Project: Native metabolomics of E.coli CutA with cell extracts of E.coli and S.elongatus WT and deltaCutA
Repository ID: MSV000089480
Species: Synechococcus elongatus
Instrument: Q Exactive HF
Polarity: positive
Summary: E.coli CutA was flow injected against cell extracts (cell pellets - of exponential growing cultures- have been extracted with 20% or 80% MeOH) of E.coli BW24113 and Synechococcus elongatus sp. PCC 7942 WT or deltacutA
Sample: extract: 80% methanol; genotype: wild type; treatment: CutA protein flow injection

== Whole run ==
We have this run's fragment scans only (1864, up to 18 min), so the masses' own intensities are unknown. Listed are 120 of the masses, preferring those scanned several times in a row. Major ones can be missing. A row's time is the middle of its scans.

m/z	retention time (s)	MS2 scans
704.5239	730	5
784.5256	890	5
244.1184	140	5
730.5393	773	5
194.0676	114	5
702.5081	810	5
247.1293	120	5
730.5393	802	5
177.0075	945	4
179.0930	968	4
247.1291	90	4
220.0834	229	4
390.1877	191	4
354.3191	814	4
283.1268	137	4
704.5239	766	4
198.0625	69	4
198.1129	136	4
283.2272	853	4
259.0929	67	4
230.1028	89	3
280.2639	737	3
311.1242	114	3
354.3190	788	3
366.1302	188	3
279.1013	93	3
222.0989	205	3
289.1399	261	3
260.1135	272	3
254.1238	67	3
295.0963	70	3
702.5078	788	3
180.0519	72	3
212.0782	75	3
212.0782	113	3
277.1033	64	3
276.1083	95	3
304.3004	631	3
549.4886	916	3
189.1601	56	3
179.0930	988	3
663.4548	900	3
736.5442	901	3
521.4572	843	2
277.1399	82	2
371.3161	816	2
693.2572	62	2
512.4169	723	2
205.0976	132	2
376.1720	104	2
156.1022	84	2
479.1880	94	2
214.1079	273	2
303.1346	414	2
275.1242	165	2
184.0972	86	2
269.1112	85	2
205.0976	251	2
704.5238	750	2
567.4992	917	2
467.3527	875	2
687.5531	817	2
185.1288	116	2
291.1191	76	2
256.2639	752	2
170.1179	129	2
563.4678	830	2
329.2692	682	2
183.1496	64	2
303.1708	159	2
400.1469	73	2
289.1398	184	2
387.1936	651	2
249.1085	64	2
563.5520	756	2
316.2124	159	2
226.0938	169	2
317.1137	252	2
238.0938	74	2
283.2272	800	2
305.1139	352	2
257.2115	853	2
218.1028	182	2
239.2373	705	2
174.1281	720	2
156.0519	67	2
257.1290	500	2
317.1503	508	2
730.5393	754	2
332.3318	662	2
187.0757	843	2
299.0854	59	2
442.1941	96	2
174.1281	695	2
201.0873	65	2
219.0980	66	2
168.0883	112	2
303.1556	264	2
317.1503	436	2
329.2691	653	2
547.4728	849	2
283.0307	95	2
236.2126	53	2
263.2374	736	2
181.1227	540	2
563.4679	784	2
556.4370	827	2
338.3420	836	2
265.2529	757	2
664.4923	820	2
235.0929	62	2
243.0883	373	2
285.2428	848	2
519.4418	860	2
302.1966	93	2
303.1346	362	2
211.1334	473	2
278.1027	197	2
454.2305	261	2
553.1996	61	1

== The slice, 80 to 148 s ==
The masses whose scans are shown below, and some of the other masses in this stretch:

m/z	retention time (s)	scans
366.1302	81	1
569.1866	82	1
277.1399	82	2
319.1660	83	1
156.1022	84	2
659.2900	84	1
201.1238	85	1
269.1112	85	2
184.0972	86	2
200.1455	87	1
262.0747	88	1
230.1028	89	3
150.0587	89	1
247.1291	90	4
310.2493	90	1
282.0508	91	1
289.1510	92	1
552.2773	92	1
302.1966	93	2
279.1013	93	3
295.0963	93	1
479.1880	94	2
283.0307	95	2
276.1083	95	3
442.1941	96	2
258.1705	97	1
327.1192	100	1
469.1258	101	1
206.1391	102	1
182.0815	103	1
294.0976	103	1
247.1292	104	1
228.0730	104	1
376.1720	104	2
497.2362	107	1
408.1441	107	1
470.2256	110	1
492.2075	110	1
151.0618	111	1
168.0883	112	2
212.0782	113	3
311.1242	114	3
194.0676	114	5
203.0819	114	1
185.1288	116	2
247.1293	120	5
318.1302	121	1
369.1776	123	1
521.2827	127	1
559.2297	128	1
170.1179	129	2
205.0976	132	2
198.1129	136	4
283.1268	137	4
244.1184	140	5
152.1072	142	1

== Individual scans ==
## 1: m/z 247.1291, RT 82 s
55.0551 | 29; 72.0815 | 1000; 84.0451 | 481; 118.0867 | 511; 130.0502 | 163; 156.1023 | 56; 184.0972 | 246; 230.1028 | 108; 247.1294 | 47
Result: Composition C10H19N2O5+; not identified further. Likely class: Carboxylic acids and derivatives.
Peaks:
- 72.0815 C4H10N+
- 84.0451 C4H6NO+
- 118.0867 C5H12NO2+
- 130.0502 C5H8NO3+
- 156.1023 C8H14NO2+
- 184.0972 C9H14NO3+
- 230.1028 C10H16NO5+
- 247.1294 C10H19N2O5+ (precursor)

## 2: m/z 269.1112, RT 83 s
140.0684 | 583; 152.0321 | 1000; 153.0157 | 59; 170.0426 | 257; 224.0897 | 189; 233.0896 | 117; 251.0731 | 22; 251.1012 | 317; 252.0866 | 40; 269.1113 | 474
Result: C10H18N2NaO5+; most likely C10H18N2O5 as [M+Na]+. No structure assigned. Likely class: Carboxylic acids and derivatives.
Peaks:
- 140.0684 C5H11NNaO2+
- 152.0321 C5H7NNaO3+
- 153.0157 C5H6NaO4+
- 170.0426 C5H9NNaO4+
- 224.0897 C9H15NNaO4+
- 251.1012 C10H16N2NaO4+
- 269.1113 C10H18N2NaO5+ (precursor)
Possible structures for C10H18N2O5 [M+Na]+ (probability):
- gamma-glutamylvaline, CC(C)C(NC(=O)CCC(N)C(=O)O)C(=O)O, p=9%
- CC(C)C(N)C(=O)OC(=O)CCC(N)C(=O)O, p=7%
- not listed, p=84%

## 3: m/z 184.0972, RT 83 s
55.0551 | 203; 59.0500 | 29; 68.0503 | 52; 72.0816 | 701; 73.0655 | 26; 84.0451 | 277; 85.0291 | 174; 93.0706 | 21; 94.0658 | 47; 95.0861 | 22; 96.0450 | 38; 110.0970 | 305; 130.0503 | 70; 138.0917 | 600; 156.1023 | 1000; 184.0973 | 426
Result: Composition C9H14NO3+; not identified further. Likely class: Carboxylic acids and derivatives. Possibly formed in the source.
Peaks:
- 55.0551 C4H7+
- 68.0503 C4H6N+
- 72.0816 C4H10N+
- 84.0451 C4H6NO+
- 85.0291 C4H5O2+
- 94.0658 C6H8N+
- 110.0970 C7H12N+
- 130.0503 C5H8NO3+
- 138.0917 C8H12NO+
- 156.1023 C8H14NO2+
- 184.0973 C9H14NO3+ (precursor)

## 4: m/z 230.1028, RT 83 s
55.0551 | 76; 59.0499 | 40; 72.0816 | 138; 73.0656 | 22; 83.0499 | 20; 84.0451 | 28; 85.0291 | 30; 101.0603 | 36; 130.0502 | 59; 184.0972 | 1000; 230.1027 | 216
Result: Composition C10H16NO5+; not identified further. Likely class: Carboxylic acids and derivatives.
Peaks:
- 55.0551 C4H7+
- 72.0816 C4H10N+
- 130.0502 C5H8NO3+
- 184.0972 C9H14NO3+
- 230.1027 C10H16NO5+ (precursor)

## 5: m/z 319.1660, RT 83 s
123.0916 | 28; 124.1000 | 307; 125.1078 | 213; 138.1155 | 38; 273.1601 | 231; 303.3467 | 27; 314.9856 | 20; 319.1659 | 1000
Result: Best ion formula, uncertain: C17H23N2O4+.
Peaks:
- 123.0916 C7H11N2+
- 125.1078 C7H13N2+
- 273.1601 C16H21N2O2+
- 319.1659 C17H23N2O4+ (precursor)

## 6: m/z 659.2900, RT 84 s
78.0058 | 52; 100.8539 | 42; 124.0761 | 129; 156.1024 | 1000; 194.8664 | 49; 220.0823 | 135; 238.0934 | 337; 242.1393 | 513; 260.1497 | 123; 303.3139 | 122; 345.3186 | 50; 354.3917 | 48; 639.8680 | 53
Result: Small ions: 156.1024 C8H14NO2+, 124.0761 C7H10NO+.

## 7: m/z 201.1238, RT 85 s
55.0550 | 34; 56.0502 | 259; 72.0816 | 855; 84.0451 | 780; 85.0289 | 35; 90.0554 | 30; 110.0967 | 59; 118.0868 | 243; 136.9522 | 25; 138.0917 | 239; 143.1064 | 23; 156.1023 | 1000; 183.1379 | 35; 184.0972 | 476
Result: Tentatively 2-(4-aminobut-2-enoylamino)-3-methylbutanoic acid, CC(C)C(NC(=O)C=CCN)C(=O)O (C9H16N2O3, [M+H]+). Likely class: Carboxylic acids and derivatives.
Peaks:
- 56.0502 C3H6N+
- 72.0816 C4H10N+
- 84.0451 C4H6NO+
- 110.0967 C7H12N+
- 118.0868 C5H12NO2+
- 138.0917 C8H12NO+
- 156.1023 C8H14NO2+
- 184.0972 C9H14NO3+
Possible structures for C9H16N2O3 [M+H]+ (probability):
- 2-(4-aminobut-2-enoylamino)-3-methylbutanoic acid, CC(C)C(NC(=O)C=CCN)C(=O)O, p=55%
- CC=C(N)C(=O)NC(C(=O)O)C(C)C (in silico), p=6%
- not listed, p=39%

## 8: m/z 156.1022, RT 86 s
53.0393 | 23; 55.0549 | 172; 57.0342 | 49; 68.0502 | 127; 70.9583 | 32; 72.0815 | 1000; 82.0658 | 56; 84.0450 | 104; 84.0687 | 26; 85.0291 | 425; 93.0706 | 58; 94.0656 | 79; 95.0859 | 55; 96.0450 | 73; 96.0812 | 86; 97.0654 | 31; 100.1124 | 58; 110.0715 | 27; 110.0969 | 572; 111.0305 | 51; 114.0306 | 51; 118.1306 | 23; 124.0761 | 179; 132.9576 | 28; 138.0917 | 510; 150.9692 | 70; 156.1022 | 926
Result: Composition C8H14NO2+; not identified further.
Peaks:
- 55.0549 C4H7+
- 57.0342 C3H5O+
- 68.0502 C4H6N+
- 72.0815 C4H10N+
- 82.0658 C5H8N+
- 84.0450 C4H6NO+
- 85.0291 C4H5O2+
- 93.0706 C7H9+
- 94.0656 C6H8N+
- 95.0859 C7H11+
- 96.0450 C5H6NO+
- 96.0812 C6H10N+
- 100.1124 C6H14N+
- 110.0969 C7H12N+
- 124.0761 C7H10NO+
- 138.0917 C8H12NO+
- 156.1022 C8H14NO2+ (precursor)

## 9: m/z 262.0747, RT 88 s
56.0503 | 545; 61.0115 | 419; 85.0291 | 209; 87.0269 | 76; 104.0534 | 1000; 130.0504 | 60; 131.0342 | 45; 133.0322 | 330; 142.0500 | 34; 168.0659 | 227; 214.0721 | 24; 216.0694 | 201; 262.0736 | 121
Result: Composition C10H16NO5S+; not identified further. Likely class: Carboxylic acids and derivatives.
Peaks:
- 56.0503 C3H6N+
- 61.0115 C2H5S+
- 85.0291 C4H5O2+
- 87.0269 C4H7S+
- 104.0534 C4H10NS+
- 130.0504 C5H8NO3+
- 131.0342 C5H7O4+
- 133.0322 C5H9O2S+
- 168.0659 C8H10NO3+
- 216.0694 C9H14NO3S+
- 262.0736 C10H16NO5S+ (precursor)
Possible structures for C10H15NO5S [M+H]+ (probability):
- CSCCC(NC(=O)C1CCC(=O)O1)C(=O)O (in silico), p=5%
- CSCCC(NC(=O)C1=COCCO1)C(=O)O, p=5%
- CSCCC(NC(=O)CCC(=O)C=O)C(=O)O (in silico), p=4%
- not listed, p=86%

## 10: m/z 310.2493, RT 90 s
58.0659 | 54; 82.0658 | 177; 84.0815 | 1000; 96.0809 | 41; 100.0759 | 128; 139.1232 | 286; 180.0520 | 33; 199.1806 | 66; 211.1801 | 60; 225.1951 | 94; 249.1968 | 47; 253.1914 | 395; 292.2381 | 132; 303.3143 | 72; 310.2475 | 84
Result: C17H32N3O2+; most likely C17H31N3O2 as [M+H]+. No structure assigned.
Peaks:
- 58.0659 C3H8N+
- 82.0658 C5H8N+
- 84.0815 C5H10N+
- 96.0809 C6H10N+
- 100.0759 C5H10NO+
- 139.1232 C8H15N2+
- 199.1806 C11H23N2O+
- 249.1968 C15H25N2O+
- 253.1914 C14H25N2O2+
- 310.2475 C17H32N3O2+ (precursor)

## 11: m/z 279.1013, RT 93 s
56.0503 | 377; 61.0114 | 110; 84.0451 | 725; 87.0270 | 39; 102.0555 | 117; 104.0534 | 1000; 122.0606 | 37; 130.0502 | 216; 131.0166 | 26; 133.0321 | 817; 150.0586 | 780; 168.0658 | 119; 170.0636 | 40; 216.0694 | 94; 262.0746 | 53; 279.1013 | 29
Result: C10H18N2O5S, seen as [M+H]+. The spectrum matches gamma-Glutamylmethionine, OC(=O)C(CCSC)NC(=O)CCC(N)C(=O)O (MSI level 2).
Peaks:
- 56.0503 C3H6N+
- 61.0114 C2H5S+
- 84.0451 C4H6NO+
- 87.0270 C4H7S+
- 102.0555 C4H8NO2+ from *CCC(N)C(=O)O
- 104.0534 C4H10NS+
- 122.0606 C7H8NO+
- 130.0502 C5H8NO3+ from *C(=O)CCC(N)C(=O)O
- 131.0166 C5H7O2S+
- 133.0321 C5H9O2S+ from *C(CCSC)C(=O)O
- 150.0586 C5H12NO2S+ from *NC(CCSC)C(=O)O
- 168.0658 C8H10NO3+
- 170.0636 C8H12NOS+
- 216.0694 C9H14NO3S+
- 262.0746 C10H16NO5S+
- 279.1013 C10H19N2O5S+ (precursor)

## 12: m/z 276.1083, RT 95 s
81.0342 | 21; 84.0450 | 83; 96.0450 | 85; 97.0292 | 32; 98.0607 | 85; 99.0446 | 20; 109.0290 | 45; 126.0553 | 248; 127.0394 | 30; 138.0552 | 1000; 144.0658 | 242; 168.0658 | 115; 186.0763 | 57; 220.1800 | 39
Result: Composition C11H18NO7+; not identified further. Likely class: Organooxygen compounds.
Peaks:
- 84.0450 C4H6NO+
- 96.0450 C5H6NO+
- 98.0607 C5H8NO+
- 109.0290 C6H5O2+
- 126.0553 C6H8NO2+
- 138.0552 C7H8NO2+
- 144.0658 C6H10NO3+
- 168.0658 C8H10NO3+
- 186.0763 C8H12NO4+

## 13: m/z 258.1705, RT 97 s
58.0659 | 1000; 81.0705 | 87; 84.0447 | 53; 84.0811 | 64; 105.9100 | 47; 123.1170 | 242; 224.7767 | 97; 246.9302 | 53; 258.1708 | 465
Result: C13H24NO4+; most likely C13H23NO4 as [M+H]+. No structure assigned.
Peaks:
- 58.0659 C3H8N+
- 81.0705 C6H9+
- 84.0447 C4H6NO+
- 84.0811 C5H10N+
- 123.1170 C9H15+
- 258.1708 C13H24NO4+ (precursor)
Possible structures for C13H23NO4 [M+H]+ (probability):
- 4-oxo-4-(2,2,6,6-tetramethylpiperidin-4-yl)oxybutanoic acid, CC1(C)CC(OC(=O)CCC(=O)O)CC(C)(C)N1, p=39%
- COC(=O)CC(=O)OC1CC(C)(C)NC(C)(C)C1, p=7%
- not listed, p=54%

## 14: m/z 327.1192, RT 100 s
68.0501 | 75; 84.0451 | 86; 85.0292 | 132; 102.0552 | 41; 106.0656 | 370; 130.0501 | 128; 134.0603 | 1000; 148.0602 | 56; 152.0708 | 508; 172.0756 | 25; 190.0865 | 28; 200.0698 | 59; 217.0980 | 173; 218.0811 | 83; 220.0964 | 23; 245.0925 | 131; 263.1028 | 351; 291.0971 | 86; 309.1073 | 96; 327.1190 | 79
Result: C14H19N2O7+; most likely C14H18N2O7 as [M+H]+. No structure assigned. Likely class: Carboxylic acids and derivatives.
Peaks:
- 68.0501 C4H6N+
- 84.0451 C4H6NO+
- 85.0292 C4H5O2+
- 102.0552 C4H8NO2+
- 106.0656 C7H8N+
- 130.0501 C5H8NO3+
- 134.0603 C8H8NO+
- 148.0602 C5H10NO4+
- 152.0708 C8H10NO2+
- 217.0980 C12H13N2O2+
- 218.0811 C12H12NO3+
- 245.0925 C13H13N2O3+
- 263.1028 C13H15N2O4+
- 327.1190 C14H19N2O7+ (precursor)

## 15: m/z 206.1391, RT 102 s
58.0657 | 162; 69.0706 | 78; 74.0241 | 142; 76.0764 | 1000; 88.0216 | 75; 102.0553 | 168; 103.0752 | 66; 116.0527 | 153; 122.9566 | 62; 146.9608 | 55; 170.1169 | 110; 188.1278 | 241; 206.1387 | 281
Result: [M+H]+ of Dexpanthenol (C9H19NO4); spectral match. CC(C)(CO)C(O)C(=O)NCCCO. (Lipids and lipid-like molecules / Fatty Acyls).
Peaks:
- 58.0657 C3H8N+
- 69.0706 C5H9+
- 74.0241 C2H4NO2+
- 76.0764 C3H10NO+
- 102.0553 C4H8NO2+ from *C(=O)NCCCO
- 103.0752 C5H11O2+ from *C(O)C(C)(C)CO
- 206.1387 C9H20NO4+ (precursor)

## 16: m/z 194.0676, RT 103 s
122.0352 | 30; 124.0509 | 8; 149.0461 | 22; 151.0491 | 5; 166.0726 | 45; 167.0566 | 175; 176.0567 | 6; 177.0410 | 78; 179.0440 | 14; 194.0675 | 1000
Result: C7H8N5O2+; most likely C7H7N5O2 as [M+H]+. No structure assigned. Likely class: Pteridines and derivatives.
Peaks:
- 122.0352 C5H4N3O+
- 124.0509 C5H6N3O+
- 149.0461 C6H5N4O+
- 166.0726 C6H8N5O+
- 167.0566 C6H7N4O2+
- 177.0410 C7H5N4O2+
- 194.0675 C7H8N5O2+ (precursor)
Possible structures for C7H7N5O2 [M+H]+ (probability):
- 6-(hydroxymethyl)-2-imino-1H-pteridin-4-ol, N=c1nc(O)c2nc(CO)cnc2[nH]1, p=43%
- 2-amino-3-methyl-5H-pteridine-4,6-dione, Cn1c(N)nc2ncc(=O)[nH]c2c1=O, p=8%
- 2-amino-7-methyl-3,5-dihydropteridine-4,6-dione, Cc1nc2[nH]c(=N)nc(O)c2[nH]c1=O, p=5%
- 2-amino-3-methyl-8H-pteridine-4,7-dione, Cn1c(N)nc2[nH]c(=O)cnc2c1=O, p=3%
- not listed, p=41%

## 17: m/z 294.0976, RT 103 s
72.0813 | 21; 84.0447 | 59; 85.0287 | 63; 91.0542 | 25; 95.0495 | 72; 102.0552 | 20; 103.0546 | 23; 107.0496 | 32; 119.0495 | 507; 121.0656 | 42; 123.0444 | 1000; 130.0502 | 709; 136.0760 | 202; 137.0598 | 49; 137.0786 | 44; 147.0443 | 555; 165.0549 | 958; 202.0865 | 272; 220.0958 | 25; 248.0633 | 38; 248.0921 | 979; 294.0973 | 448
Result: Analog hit: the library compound | O=C(O)C1CCCN1C(Cc1ccc(O)cc1)C(=O)O | [M+H]+ | delta +13.9793 | +O -H2. 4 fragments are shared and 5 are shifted. Ion C14H16NO6+, neutral C14H15NO6. Reads as CH2 oxidized to a carbonyl. The scaffold is a hypothesis.
Peaks:
- 84.0447 C4H6NO+
- 119.0495 C8H7O+
- 123.0444 C7H7O2+
- 130.0502 C5H8NO3+
- 147.0443 C9H7O2+
- 165.0549 C9H9O3+
- 202.0865 C12H12NO2+
- 248.0921 C13H14NO4+
- 294.0973 C14H16NO6+ (precursor)

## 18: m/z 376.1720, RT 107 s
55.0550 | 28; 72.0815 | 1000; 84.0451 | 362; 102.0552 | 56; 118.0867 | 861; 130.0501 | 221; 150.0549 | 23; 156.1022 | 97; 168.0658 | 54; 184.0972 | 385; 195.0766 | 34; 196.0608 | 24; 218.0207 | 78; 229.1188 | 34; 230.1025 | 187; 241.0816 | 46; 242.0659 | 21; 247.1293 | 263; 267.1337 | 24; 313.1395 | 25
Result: C15H26N3O8+; most likely C15H25N3O8 as [M+H]+. No structure assigned. Likely class: Carboxylic acids and derivatives.
Peaks:
- 72.0815 C4H10N+
- 84.0451 C4H6NO+
- 102.0552 C4H8NO2+
- 118.0867 C5H12NO2+
- 130.0501 C5H8NO3+
- 156.1022 C8H14NO2+
- 168.0658 C8H10NO3+
- 184.0972 C9H14NO3+
- 230.1025 C10H16NO5+
- 247.1293 C10H19N2O5+
Possible structures for C15H25N3O8 [M+H]+ (probability):
- CC(C)C(NC(=O)CCC(NC(=O)CCC(N)C(=O)O)C(=O)O)C(=O)O (in silico), p=19%
- not listed, p=81%

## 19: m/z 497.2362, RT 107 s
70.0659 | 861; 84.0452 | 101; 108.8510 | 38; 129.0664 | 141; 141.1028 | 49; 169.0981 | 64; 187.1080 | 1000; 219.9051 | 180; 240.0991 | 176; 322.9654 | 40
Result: C21H33N6O8+; most likely C21H32N6O8 as [M+H]+. No structure assigned.
Peaks:
- 70.0659 C4H8N+
- 84.0452 C4H6NO+
- 129.0664 C5H9N2O2+
- 141.1028 C7H13N2O+
- 169.0981 C8H13N2O2+
- 187.1080 C8H15N2O3+
- 240.0991 C10H14N3O4+
Possible structures for C21H32N6O8 [M+H]+ (probability):
- CC(NC(=O)C1CCCN1C(=O)C(C)NC(=O)C(CCC(N)=O)NC(=O)C1CCC(=O)N1)C(=O)O (in silico), p=22%
- not listed, p=78%

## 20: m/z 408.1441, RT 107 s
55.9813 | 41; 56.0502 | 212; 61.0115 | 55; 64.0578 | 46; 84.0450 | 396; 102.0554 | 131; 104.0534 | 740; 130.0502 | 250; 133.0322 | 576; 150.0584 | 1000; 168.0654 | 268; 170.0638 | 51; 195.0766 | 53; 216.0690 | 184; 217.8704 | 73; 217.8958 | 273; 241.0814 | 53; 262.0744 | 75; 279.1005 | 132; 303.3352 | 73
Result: C15H26N3O8S+; most likely C15H25N3O8S as [M+H]+. No structure assigned. Likely class: Carboxylic acids and derivatives.
Peaks:
- 56.0502 C3H6N+
- 61.0115 C2H5S+
- 84.0450 C4H6NO+
- 102.0554 C4H8NO2+
- 104.0534 C4H10NS+
- 130.0502 C5H8NO3+
- 133.0322 C5H9O2S+
- 150.0584 C5H12NO2S+
- 168.0654 C8H10NO3+
- 170.0638 C8H12NOS+
- 195.0766 C9H11N2O3+
Possible structures for C15H25N3O8S [M+H]+ (probability):
- gamma-Glutamyl-gamma-glutamyl-methionine, CSCCC(NC(=O)CCC(NC(=O)CCC(N)C(=O)O)C(=O)O)C(=O)O, p=23%
- CSCCC(NC(=O)CCC(N)C(=O)NC(CCC(=O)O)C(=O)O)C(=O)O (in silico), p=3%
- not listed, p=74%

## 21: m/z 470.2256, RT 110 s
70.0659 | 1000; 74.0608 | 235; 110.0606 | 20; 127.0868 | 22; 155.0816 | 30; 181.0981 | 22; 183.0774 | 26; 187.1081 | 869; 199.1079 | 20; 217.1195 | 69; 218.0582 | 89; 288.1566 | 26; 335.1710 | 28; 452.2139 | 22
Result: Composition C20H32N5O8+; not identified further.
Peaks:
- 70.0659 C4H8N+
- 74.0608 C3H8NO+
- 187.1081 C8H15N2O3+
- 217.1195 C9H17N2O4+

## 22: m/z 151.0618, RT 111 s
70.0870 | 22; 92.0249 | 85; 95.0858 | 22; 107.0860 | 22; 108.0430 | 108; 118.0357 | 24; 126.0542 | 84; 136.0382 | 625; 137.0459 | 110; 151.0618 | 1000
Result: C6H7N4O+; most likely C6H6N4O as [M+H]+. No structure assigned.
Peaks:
- 92.0249 C4H2N3+
- 108.0430 C4H4N4+•
- 126.0542 C4H6N4O+•
- 136.0382 C5H4N4O+•
- 137.0459 C5H5N4O+
- 151.0618 C6H7N4O+ (precursor)

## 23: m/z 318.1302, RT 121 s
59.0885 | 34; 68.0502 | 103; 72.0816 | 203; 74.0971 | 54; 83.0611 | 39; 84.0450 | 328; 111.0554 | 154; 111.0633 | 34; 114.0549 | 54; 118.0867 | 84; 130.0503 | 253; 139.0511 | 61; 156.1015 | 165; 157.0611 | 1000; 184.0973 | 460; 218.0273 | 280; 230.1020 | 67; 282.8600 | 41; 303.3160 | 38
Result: Best ion formula, uncertain: C12H20N3O7+.
Peaks:
- 68.0502 C4H6N+
- 72.0816 C4H10N+
- 74.0971 C4H12N+
- 84.0450 C4H6NO+
- 111.0554 C5H7N2O+
- 114.0549 C5H8NO2+
- 118.0867 C5H12NO2+
- 130.0503 C5H8NO3+
- 139.0511 C6H7N2O2+
- 157.0611 C6H9N2O3+
- 184.0973 C9H14NO3+

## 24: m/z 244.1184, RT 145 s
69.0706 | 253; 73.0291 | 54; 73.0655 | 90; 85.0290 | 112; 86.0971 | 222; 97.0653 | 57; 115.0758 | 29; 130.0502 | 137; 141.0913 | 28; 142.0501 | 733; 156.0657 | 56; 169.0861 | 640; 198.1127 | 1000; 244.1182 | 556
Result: Composition C11H18NO5+; not identified further.
Peaks:
- 69.0706 C5H9+
- 73.0291 C3H5O2+
- 73.0655 C4H9O+
- 85.0290 C4H5O2+
- 86.0971 C5H12N+
- 97.0653 C6H9O+
- 130.0502 C5H8NO3+
- 142.0501 C6H8NO3+
- 156.0657 C7H10NO3+
- 169.0861 C9H13O3+
- 198.1127 C10H16NO3+
- 244.1182 C11H18NO5+ (precursor)

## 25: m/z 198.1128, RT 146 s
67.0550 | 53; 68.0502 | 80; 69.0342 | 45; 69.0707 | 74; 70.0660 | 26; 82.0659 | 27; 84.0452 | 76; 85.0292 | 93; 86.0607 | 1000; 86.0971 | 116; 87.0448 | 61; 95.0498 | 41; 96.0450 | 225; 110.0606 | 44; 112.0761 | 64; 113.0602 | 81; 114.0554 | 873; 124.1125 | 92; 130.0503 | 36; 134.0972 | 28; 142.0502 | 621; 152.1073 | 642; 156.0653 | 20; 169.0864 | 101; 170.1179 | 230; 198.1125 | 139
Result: Composition C10H16NO3+; not identified further.
Peaks:
- 67.0550 C5H7+
- 68.0502 C4H6N+
- 69.0342 C4H5O+
- 69.0707 C5H9+
- 84.0452 C4H6NO+
- 85.0292 C4H5O2+
- 86.0607 C4H8NO+
- 86.0971 C5H12N+
- 87.0448 C4H7O2+
- 95.0498 C6H7O+
- 96.0450 C5H6NO+
- 110.0606 C6H8NO+
- 112.0761 C6H10NO+
- 113.0602 C6H9O2+
- 114.0554 C5H8NO2+
- 124.1125 C8H14N+
- 142.0502 C6H8NO3+
- 152.1073 C9H14NO+
- 169.0864 C9H13O3+
- 170.1179 C9H16NO2+
- 198.1125 C10H16NO3+ (precursor)

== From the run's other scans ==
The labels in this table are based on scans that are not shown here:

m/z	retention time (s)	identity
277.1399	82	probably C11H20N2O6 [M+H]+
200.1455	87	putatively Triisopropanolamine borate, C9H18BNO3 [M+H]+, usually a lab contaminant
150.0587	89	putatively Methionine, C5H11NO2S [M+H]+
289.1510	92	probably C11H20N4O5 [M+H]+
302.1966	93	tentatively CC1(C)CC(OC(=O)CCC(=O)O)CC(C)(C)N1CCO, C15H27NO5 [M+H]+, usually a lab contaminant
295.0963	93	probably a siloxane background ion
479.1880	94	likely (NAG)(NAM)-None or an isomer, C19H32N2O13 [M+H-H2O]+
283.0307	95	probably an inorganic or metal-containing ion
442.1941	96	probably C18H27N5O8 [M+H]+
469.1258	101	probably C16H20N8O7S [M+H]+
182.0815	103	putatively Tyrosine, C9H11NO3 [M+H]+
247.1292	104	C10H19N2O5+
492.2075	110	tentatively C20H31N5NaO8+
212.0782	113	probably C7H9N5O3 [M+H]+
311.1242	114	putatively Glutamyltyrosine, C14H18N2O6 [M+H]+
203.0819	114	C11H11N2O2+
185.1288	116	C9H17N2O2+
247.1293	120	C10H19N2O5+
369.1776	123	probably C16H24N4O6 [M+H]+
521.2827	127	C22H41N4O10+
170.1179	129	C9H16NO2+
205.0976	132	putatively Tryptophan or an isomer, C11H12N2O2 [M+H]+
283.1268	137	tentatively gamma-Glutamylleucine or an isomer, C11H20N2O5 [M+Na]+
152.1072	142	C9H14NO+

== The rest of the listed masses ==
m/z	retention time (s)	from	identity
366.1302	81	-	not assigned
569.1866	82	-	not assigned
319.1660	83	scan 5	tentatively C17H23N2O4+
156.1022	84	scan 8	C8H14NO2+
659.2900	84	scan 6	not assigned
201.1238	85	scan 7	tentatively 2-(4-aminobut-2-enoylamino)-3-methylbutanoic acid, C9H16N2O3 [M+H]+
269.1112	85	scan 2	probably C10H18N2O5 [M+Na]+
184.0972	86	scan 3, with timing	probably [M+H-NH3]+ of the molecule that gives 201.1238 (C9H16N2O3)
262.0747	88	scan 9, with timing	probably [M+H-NH3]+ of the molecule that gives 279.1013 (putatively gamma-Glutamylmethionine)
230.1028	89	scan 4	C10H16NO5+
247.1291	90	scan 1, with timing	probably [M+H]+ of the molecule that gives 269.1112 (C10H18N2O5)
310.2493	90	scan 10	probably C17H31N3O2 [M+H]+
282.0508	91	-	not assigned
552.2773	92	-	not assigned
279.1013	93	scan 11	putatively gamma-Glutamylmethionine, C10H18N2O5S [M+H]+
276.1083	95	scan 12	C11H18NO7+
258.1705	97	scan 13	probably C13H23NO4 [M+H]+
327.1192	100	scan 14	probably C14H18N2O7 [M+H]+
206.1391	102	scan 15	putatively Dexpanthenol, C9H19NO4 [M+H]+
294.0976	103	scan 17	probably C14H15NO6 [M+H]+
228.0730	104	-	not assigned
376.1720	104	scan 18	probably C15H25N3O8 [M+H]+
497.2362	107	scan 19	probably C21H32N6O8 [M+H]+
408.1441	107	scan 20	probably C15H25N3O8S [M+H]+
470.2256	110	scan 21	C20H32N5O8+
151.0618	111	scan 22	probably C6H6N4O [M+H]+
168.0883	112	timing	probably [M+NH4]+ of the molecule that gives 151.0618 (C6H6N4O)
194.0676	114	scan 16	probably C7H7N5O2 [M+H]+
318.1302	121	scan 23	tentatively C12H20N3O7+
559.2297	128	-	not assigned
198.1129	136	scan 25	C10H16NO3+
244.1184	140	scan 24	C11H18NO5+

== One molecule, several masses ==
- At 85 s, 2 masses probably come from one molecule, tentatively 2-(4-aminobut-2-enoylamino)-3-methylbutanoic acid (C9H16N2O3): 201.1238 [M+H]+ and 184.0972 [M+H-NH3]+.
- At 85 s, 2 masses probably come from one molecule, C10H18N2O5: 269.1112 [M+Na]+ and 247.1291 [M+H]+.
- At 93 s, 2 masses probably come from one molecule, putatively gamma-Glutamylmethionine (C10H18N2O5S): 279.1013 [M+H]+ and 262.0747 [M+H-NH3]+.
- At 111 s, 2 masses probably come from one molecule, C6H6N4O: 151.0618 [M+H]+ and 168.0883 [M+NH4]+.